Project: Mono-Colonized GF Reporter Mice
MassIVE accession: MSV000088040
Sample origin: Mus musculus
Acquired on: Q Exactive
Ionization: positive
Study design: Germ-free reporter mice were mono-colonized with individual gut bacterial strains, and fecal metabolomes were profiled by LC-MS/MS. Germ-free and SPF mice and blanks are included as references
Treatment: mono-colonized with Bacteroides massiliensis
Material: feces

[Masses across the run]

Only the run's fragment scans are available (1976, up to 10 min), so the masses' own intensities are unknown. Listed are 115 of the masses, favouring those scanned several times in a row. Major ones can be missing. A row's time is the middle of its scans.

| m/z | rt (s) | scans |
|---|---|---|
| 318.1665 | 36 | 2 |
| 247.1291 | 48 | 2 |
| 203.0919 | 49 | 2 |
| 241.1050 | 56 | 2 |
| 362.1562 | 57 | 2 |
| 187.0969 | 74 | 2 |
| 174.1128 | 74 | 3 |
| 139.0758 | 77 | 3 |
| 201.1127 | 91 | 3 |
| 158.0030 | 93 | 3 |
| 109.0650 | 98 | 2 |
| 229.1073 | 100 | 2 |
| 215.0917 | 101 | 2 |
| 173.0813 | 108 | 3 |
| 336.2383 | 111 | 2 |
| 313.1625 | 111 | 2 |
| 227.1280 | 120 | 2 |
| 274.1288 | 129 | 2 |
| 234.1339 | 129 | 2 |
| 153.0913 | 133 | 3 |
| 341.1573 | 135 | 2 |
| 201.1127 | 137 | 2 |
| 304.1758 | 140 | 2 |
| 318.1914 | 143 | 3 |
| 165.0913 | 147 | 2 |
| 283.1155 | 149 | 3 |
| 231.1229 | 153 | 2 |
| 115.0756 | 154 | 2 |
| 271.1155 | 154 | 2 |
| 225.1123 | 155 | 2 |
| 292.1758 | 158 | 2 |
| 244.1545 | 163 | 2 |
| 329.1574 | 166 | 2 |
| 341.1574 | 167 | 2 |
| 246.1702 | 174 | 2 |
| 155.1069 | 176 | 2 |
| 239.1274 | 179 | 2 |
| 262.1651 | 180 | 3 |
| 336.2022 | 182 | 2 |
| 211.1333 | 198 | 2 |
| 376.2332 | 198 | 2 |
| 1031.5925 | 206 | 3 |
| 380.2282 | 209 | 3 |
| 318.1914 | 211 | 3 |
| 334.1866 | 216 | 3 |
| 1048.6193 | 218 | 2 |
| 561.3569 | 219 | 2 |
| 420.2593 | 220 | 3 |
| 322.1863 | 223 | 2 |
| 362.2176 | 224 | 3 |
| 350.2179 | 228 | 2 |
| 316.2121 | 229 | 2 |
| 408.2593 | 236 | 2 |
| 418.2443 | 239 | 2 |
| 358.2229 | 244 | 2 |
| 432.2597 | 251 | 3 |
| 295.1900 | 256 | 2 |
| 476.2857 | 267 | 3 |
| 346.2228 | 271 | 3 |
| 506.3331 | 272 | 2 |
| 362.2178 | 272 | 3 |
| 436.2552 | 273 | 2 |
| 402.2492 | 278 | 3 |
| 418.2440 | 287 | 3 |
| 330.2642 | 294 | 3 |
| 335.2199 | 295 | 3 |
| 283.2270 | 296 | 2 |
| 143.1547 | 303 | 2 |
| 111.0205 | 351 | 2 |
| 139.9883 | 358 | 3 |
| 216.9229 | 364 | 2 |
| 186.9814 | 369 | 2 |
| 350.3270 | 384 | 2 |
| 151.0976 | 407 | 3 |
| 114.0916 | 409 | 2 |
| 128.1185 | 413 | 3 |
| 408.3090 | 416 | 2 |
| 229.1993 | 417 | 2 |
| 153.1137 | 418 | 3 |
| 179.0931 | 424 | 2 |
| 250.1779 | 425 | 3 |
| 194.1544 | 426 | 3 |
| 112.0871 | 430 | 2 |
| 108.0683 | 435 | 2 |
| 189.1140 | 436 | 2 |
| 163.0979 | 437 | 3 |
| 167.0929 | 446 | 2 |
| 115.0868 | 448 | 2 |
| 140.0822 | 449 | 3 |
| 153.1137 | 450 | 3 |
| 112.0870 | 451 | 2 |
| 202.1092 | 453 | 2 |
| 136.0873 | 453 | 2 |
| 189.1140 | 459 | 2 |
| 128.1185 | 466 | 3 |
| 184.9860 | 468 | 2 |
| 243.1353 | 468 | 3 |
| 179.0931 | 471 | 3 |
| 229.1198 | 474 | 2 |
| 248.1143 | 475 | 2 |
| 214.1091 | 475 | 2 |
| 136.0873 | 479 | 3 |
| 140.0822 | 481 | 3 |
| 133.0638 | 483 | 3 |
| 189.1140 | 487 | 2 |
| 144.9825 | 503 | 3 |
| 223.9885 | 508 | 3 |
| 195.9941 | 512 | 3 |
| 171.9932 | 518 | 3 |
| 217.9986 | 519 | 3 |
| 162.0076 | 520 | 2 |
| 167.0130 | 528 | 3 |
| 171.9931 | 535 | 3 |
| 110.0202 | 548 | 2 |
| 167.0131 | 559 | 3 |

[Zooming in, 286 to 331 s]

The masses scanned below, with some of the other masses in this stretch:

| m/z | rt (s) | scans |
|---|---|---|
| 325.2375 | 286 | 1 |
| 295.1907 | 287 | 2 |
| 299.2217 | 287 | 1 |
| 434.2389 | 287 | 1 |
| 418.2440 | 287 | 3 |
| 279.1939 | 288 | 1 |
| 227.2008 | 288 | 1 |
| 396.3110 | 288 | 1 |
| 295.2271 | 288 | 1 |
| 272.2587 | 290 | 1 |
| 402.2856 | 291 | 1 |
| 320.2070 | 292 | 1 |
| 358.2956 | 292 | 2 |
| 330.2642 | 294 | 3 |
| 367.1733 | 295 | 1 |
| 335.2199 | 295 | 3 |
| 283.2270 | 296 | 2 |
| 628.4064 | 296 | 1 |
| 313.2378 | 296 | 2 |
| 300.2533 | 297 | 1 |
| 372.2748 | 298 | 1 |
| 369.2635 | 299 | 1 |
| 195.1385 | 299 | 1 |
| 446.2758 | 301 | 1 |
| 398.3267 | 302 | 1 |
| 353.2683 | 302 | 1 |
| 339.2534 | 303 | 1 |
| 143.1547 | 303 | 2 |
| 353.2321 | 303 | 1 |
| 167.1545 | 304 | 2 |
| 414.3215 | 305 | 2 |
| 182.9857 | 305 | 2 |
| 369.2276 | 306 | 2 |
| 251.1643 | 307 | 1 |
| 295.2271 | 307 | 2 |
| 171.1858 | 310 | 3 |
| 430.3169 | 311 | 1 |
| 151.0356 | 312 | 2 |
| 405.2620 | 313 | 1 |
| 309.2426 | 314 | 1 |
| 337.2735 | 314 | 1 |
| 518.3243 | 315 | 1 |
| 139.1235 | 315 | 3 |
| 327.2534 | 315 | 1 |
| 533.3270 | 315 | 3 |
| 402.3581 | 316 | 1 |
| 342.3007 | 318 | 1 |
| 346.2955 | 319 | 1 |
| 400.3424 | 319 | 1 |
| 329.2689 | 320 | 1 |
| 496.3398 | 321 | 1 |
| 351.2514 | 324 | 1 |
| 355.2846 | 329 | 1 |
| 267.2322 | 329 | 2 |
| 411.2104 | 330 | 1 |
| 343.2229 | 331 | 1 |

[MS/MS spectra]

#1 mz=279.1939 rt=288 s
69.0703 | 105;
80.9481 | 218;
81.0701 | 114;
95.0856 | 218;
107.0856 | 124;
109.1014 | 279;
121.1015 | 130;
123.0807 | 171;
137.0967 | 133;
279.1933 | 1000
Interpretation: Composition C15H28NaO3+; not identified further. This ion alone may not settle the call. Estimated probability 0.92.
Fragment ions: 69.0703 C5H9+; 81.0701 C6H9+; 95.0856 C7H11+; 107.0856 C8H11+; 109.1014 C8H13+; 137.0967 C9H13O+; 279.1933 C15H28NaO3+ (precursor)

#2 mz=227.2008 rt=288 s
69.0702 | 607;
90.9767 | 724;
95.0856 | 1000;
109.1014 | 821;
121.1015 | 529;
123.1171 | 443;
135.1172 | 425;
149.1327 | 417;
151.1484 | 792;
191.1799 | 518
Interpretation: Likely formula C14H26O2 ([M+H]+, ion C14H27O2+). Estimated probability 0.95.
Fragment ions: 69.0702 C5H9+; 95.0856 C7H11+; 109.1014 C8H13+; 123.1171 C9H15+; 149.1327 C11H17+; 151.1484 C11H19+ (loss of C3H8O2); 191.1799 C14H23+ (loss of 2 H2O)

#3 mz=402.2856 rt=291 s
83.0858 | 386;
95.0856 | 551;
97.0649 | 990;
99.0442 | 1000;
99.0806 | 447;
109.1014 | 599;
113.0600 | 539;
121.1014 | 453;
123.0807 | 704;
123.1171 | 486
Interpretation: Likely formula C21H36O6 ([M+NH4]+, ion C21H40NO6+). Estimated probability 0.90.
Fragment ions: 83.0858 C6H11+; 95.0856 C7H11+; 97.0649 C6H9O+; 99.0442 C5H7O2+; 99.0806 C6H11O+; 109.1014 C8H13+; 113.0600 C6H9O2+; 123.1171 C9H15+

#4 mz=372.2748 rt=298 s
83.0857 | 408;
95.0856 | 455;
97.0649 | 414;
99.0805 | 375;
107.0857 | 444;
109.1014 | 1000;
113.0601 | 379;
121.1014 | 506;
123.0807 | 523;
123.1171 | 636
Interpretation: Likely formula C20H34O5 ([M+NH4]+, ion C20H38NO5+). Estimated probability 0.94.
Fragment ions: 83.0857 C6H11+; 95.0856 C7H11+; 97.0649 C6H9O+; 99.0805 C6H11O+; 107.0857 C8H11+; 109.1014 C8H13+; 113.0601 C6H9O2+; 123.1171 C9H15+

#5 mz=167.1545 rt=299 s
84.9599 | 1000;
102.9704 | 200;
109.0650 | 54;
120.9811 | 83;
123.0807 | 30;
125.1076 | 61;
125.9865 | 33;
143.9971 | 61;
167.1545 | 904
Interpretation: Ion formula probably C10H19N2+. This spectrum alone may not be enough to confirm it. Much of the strong signal is not assigned to this ion.

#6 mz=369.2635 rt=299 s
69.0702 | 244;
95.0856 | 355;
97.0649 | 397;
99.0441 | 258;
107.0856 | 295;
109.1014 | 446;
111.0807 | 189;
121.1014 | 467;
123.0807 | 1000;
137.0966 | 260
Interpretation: Ion formula probably C21H37O5+. Estimated probability 0.84.
Fragment ions: 69.0702 C5H9+; 95.0856 C7H11+; 97.0649 C6H9O+; 99.0441 C5H7O2+; 107.0856 C8H11+; 109.1014 C8H13+; 111.0807 C7H11O+; 137.0966 C9H13O+

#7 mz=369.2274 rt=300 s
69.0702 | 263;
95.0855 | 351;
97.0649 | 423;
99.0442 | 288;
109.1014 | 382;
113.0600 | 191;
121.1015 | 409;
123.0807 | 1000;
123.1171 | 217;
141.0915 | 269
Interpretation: Composition C20H33O6+; not identified further. Estimated probability 0.97.
Fragment ions: 69.0702 C5H9+; 95.0855 C7H11+; 97.0649 C6H9O+; 99.0442 C5H7O2+; 109.1014 C8H13+; 113.0600 C6H9O2+; 123.1171 C9H15+; 141.0915 C8H13O2+

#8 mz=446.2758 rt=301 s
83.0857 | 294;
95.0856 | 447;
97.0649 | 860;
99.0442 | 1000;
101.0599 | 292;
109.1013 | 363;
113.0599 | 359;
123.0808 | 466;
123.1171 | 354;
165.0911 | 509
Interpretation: Likely formula C22H36O8 ([M+NH4]+, ion C22H40NO8+). Estimated probability 0.75.
Fragment ions: 83.0857 C6H11+; 95.0856 C7H11+; 97.0649 C6H9O+; 99.0442 C5H7O2+; 101.0599 C5H9O2+; 109.1013 C8H13+; 113.0599 C6H9O2+; 123.1171 C9H15+; 165.0911 C10H13O2+

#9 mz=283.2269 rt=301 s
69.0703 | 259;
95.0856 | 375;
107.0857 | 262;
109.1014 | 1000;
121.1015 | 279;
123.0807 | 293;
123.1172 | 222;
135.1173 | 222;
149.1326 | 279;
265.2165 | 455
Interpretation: Likely formula C17H30O3 ([M+H]+, ion C17H31O3+). Estimated probability 0.90.
Fragment ions: 69.0703 C5H9+; 95.0856 C7H11+; 107.0857 C8H11+; 109.1014 C8H13+; 123.1172 C9H15+; 135.1173 C10H15+; 149.1326 C11H17+; 265.2165 C17H29O2+ (loss of H2O)

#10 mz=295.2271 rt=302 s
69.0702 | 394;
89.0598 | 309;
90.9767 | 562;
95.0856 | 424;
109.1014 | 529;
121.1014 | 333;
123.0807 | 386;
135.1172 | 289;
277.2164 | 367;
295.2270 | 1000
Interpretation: Composition C18H31O3+; not identified further. Estimated probability 1.00.
Fragment ions: 69.0702 C5H9+; 95.0856 C7H11+; 109.1014 C8H13+; 135.1172 C10H15+; 277.2164 C18H29O2+ (loss of H2O); 295.2270 C18H31O3+ (precursor)

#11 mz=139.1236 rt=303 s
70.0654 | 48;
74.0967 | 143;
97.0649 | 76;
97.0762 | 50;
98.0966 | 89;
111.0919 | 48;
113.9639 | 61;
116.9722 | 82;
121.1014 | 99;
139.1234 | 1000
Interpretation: Ion formula probably C8H15N2+. This spectrum alone may not be enough to confirm it. Estimated probability 0.73.
Fragment ions: 70.0654 C4H8N+ (loss of C4H7N); 74.0967 C4H12N+ (loss of C4H3N); 97.0762 C5H9N2+ (loss of C3H6); 98.0966 C6H12N+ (loss of C2H3N); 111.0919 C6H11N2+ (loss of C2H4); 139.1234 C8H15N2+ (precursor)

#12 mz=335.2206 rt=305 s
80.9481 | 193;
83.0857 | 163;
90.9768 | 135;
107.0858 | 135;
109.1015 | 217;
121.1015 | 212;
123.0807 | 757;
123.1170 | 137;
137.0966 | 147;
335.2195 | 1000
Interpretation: A weak lead: FA 18:2;O2, C18H32O4, [M+Na]+. This ion alone may not settle the call. Estimated probability 0.70.
Fragment ions: 83.0857 C6H11+; 107.0858 C8H11+; 109.1015 C8H13+; 123.1170 C9H15+; 137.0966 C9H13O+; 335.2195 C18H32NaO4+ (precursor)

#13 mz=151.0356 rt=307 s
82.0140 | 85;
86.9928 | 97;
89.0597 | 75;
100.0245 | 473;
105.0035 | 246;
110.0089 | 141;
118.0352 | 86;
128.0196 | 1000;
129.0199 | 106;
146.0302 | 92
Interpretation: Probably not a sample metabolite as such: magnesium adduct ion, MgC5H7N2O2+. Estimated probability 0.79.

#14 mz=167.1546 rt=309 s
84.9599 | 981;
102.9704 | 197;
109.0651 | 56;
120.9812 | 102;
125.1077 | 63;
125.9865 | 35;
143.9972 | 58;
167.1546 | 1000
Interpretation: Ion formula probably C10H19N2+. This spectrum alone may not be enough to confirm it. Much of the strong signal is not assigned to this ion.

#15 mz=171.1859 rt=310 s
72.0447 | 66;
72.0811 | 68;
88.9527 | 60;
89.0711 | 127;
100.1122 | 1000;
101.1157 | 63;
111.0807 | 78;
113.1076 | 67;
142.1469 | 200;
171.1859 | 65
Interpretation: Likely formula C10H22N2 ([M+H]+, ion C10H23N2+). Estimated probability 0.87.
Fragment ions: 72.0811 C4H10N+ (loss of C6H13N); 100.1122 C6H14N+ (loss of C4H9N); 113.1076 C6H13N2+ (loss of C4H10); 171.1859 C10H23N2+ (precursor)

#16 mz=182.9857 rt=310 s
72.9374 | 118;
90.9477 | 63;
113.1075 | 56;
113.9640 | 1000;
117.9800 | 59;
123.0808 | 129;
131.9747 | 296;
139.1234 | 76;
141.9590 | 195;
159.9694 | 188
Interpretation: Reads as inorganic or metal-containing ion. Estimated probability 0.80.

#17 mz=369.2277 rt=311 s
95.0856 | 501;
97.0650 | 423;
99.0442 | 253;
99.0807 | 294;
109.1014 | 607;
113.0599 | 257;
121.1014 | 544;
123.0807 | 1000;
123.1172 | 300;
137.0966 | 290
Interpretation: Likely formula C20H32O6 ([M+H]+, ion C20H33O6+). Estimated probability 0.80.
Fragment ions: 95.0856 C7H11+; 97.0650 C6H9O+; 99.0442 C5H7O2+; 99.0807 C6H11O+; 109.1014 C8H13+; 113.0599 C6H9O2+; 123.1172 C9H15+; 137.0966 C9H13O+

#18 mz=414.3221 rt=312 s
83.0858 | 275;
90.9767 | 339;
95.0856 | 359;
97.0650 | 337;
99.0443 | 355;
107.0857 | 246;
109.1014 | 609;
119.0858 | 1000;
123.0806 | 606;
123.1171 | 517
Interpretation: Likely formula C23H40O5 ([M+NH4]+, ion C23H44NO5+). Estimated probability 0.74.
Fragment ions: 83.0858 C6H11+; 95.0856 C7H11+; 97.0650 C6H9O+; 99.0443 C5H7O2+; 107.0857 C8H11+; 109.1014 C8H13+; 119.0858 C9H11+; 123.1171 C9H15+

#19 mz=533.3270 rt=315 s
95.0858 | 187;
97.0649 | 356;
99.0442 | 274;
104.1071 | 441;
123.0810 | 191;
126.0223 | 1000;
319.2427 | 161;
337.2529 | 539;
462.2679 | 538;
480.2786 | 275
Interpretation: [M+NH4]+ of C26H45NO7S; a weak lead is Taurocholic acid, CC(CCC(=O)NCCS(=O)(=O)O)C1CCC2C3C(O)CC4CC(O)CCC4(C)C3CC(O)C12C or something close to it. Estimated probability 0.66. Class: Steroids and steroid derivatives.
Fragment ions: 95.0858 C7H11+; 97.0649 C6H9O+; 99.0442 C5H7O2+; 104.1071 C5H14NO+; 126.0223 C2H8NO3S+; 462.2679 C26H40NO4S+; 480.2786 C26H42NO5S+ (loss of 2 H2O + NH3)

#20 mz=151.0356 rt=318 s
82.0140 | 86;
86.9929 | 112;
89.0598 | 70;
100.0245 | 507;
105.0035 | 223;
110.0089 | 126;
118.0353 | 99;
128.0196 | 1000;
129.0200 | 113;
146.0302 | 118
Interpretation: Probably not a sample metabolite as such: magnesium adduct ion, MgC5H7N2O2+. Estimated probability 0.79.

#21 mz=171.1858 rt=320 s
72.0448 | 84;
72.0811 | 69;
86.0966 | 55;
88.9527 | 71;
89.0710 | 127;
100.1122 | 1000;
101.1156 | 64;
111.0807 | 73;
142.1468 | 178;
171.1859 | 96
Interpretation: Likely formula C10H22N2 ([M+H]+, ion C10H23N2+). Estimated probability 0.87.
Fragment ions: 72.0811 C4H10N+ (loss of C6H13N); 86.0966 C5H12N+ (loss of C5H11N); 100.1122 C6H14N+ (loss of C4H9N); 171.1859 C10H23N2+ (precursor)

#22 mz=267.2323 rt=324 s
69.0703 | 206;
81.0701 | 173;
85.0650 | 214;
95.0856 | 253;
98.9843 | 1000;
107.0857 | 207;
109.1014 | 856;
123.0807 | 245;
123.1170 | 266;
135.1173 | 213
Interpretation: Likely formula C17H30O2 ([M+H]+, ion C17H31O2+). Estimated probability 0.79.
Fragment ions: 69.0703 C5H9+; 81.0701 C6H9+; 85.0650 C5H9O+; 95.0856 C7H11+; 107.0857 C8H11+; 109.1014 C8H13+; 123.1170 C9H15+; 135.1173 C10H15+

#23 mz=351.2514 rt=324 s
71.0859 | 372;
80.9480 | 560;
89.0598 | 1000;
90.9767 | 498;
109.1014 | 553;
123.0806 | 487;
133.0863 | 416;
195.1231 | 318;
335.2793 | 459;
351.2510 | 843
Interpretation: Likely formula C19H36O4 ([M+Na]+, ion C19H36NaO4+). This ion alone may not settle the call. Estimated probability 0.72.
Fragment ions: 71.0859 C5H11+; 109.1014 C8H13+; 351.2510 C19H36NaO4+ (precursor)

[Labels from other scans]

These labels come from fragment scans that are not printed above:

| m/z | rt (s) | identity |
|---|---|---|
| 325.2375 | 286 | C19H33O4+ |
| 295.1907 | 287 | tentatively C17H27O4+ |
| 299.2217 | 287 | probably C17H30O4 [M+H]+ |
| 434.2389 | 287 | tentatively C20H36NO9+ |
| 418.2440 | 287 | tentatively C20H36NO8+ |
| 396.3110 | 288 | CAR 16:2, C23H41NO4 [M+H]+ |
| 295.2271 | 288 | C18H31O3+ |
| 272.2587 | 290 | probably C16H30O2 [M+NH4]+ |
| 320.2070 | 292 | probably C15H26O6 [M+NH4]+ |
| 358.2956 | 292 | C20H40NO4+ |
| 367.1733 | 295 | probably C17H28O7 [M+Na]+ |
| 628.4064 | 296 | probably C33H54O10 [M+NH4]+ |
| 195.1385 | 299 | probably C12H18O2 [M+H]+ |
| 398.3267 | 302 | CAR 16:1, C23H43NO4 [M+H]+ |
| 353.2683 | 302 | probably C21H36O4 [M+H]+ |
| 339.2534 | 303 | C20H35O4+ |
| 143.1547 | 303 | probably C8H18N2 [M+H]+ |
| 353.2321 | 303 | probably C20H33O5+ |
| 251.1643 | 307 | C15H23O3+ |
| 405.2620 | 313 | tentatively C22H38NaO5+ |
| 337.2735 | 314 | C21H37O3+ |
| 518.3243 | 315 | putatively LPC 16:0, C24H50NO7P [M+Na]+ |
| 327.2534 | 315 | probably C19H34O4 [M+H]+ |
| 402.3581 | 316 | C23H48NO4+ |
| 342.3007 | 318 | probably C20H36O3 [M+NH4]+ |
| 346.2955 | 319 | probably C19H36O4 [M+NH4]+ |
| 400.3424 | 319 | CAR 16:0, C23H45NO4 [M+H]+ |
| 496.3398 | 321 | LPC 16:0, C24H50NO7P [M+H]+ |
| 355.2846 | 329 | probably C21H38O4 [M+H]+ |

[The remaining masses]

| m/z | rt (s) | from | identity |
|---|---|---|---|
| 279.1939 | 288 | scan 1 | probably C15H28NaO3+ |
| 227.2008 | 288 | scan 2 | probably C14H26O2 [M+H]+ |
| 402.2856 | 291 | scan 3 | probably C21H36O6 [M+NH4]+ |
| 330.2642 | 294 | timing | probably [M+NH4]+ of the molecule that gives 335.2199 (tentatively FA 18:2;O2) |
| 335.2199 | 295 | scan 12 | tentatively FA 18:2;O2, C18H32O4 [M+Na]+ |
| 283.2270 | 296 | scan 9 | probably C17H30O3 [M+H]+ |
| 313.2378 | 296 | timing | probably [M+H]+ of the molecule that gives 335.2199 (tentatively FA 18:2;O2) |
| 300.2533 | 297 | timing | probably [M+NH4]+ of the molecule that gives 283.2270 (C17H30O3) |
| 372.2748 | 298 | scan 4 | probably C20H34O5 [M+NH4]+ |
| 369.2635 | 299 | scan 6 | tentatively C21H37O5+ |
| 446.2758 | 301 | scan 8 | probably C22H36O8 [M+NH4]+ |
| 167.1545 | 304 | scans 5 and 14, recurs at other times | tentatively C10H19N2+ (the spectrum may be mixed) (perhaps background, or a peak's tail) |
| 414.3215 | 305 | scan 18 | probably C23H40O5 [M+NH4]+ |
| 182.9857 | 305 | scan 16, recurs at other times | probably an inorganic or metal-containing ion (perhaps background, or a peak's tail) |
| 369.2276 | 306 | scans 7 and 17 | probably C20H32O6 [M+H]+ |
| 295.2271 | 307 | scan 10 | C18H31O3+ |
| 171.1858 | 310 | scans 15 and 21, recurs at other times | probably C10H22N2 [M+H]+ (perhaps background, or a peak's tail) |
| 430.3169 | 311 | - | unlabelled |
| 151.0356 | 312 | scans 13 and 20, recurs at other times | probably a magnesium adduct ion (perhaps background, or a peak's tail) |
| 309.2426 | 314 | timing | probably [M+H-H2O]+ of the molecule that gives 327.2534 (C19H34O4) |
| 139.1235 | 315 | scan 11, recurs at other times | tentatively C8H15N2+ (perhaps background, or a peak's tail) |
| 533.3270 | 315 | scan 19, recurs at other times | tentatively Taurocholic acid or an isomer, C26H45NO7S [M+NH4]+ (perhaps background, or a peak's tail) |
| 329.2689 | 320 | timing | probably [M+H]+ of the molecule that gives 351.2514 (C19H36O4) |
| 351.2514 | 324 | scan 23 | probably C19H36O4 [M+Na]+ |
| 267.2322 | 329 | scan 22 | probably C17H30O2 [M+H]+ |
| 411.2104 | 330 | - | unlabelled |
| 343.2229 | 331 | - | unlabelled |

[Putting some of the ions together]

- At 295 s, 3 masses probably come from one molecule, tentatively FA 18:2;O2 (C18H32O4): 335.2199 [M+Na]+, 313.2378 [M+H]+ and 330.2642 [M+NH4]+.
- At 296 s, 2 masses probably come from one molecule, C17H30O3: 283.2270 [M+H]+ and 300.2533 [M+NH4]+.
- At 315 s, 2 masses probably come from one molecule, C19H34O4: 327.2534 [M+H]+ and 309.2426 [M+H-H2O]+.
- At 324 s, 2 masses probably come from one molecule, C19H36O4: 351.2514 [M+Na]+ and 329.2689 [M+H]+.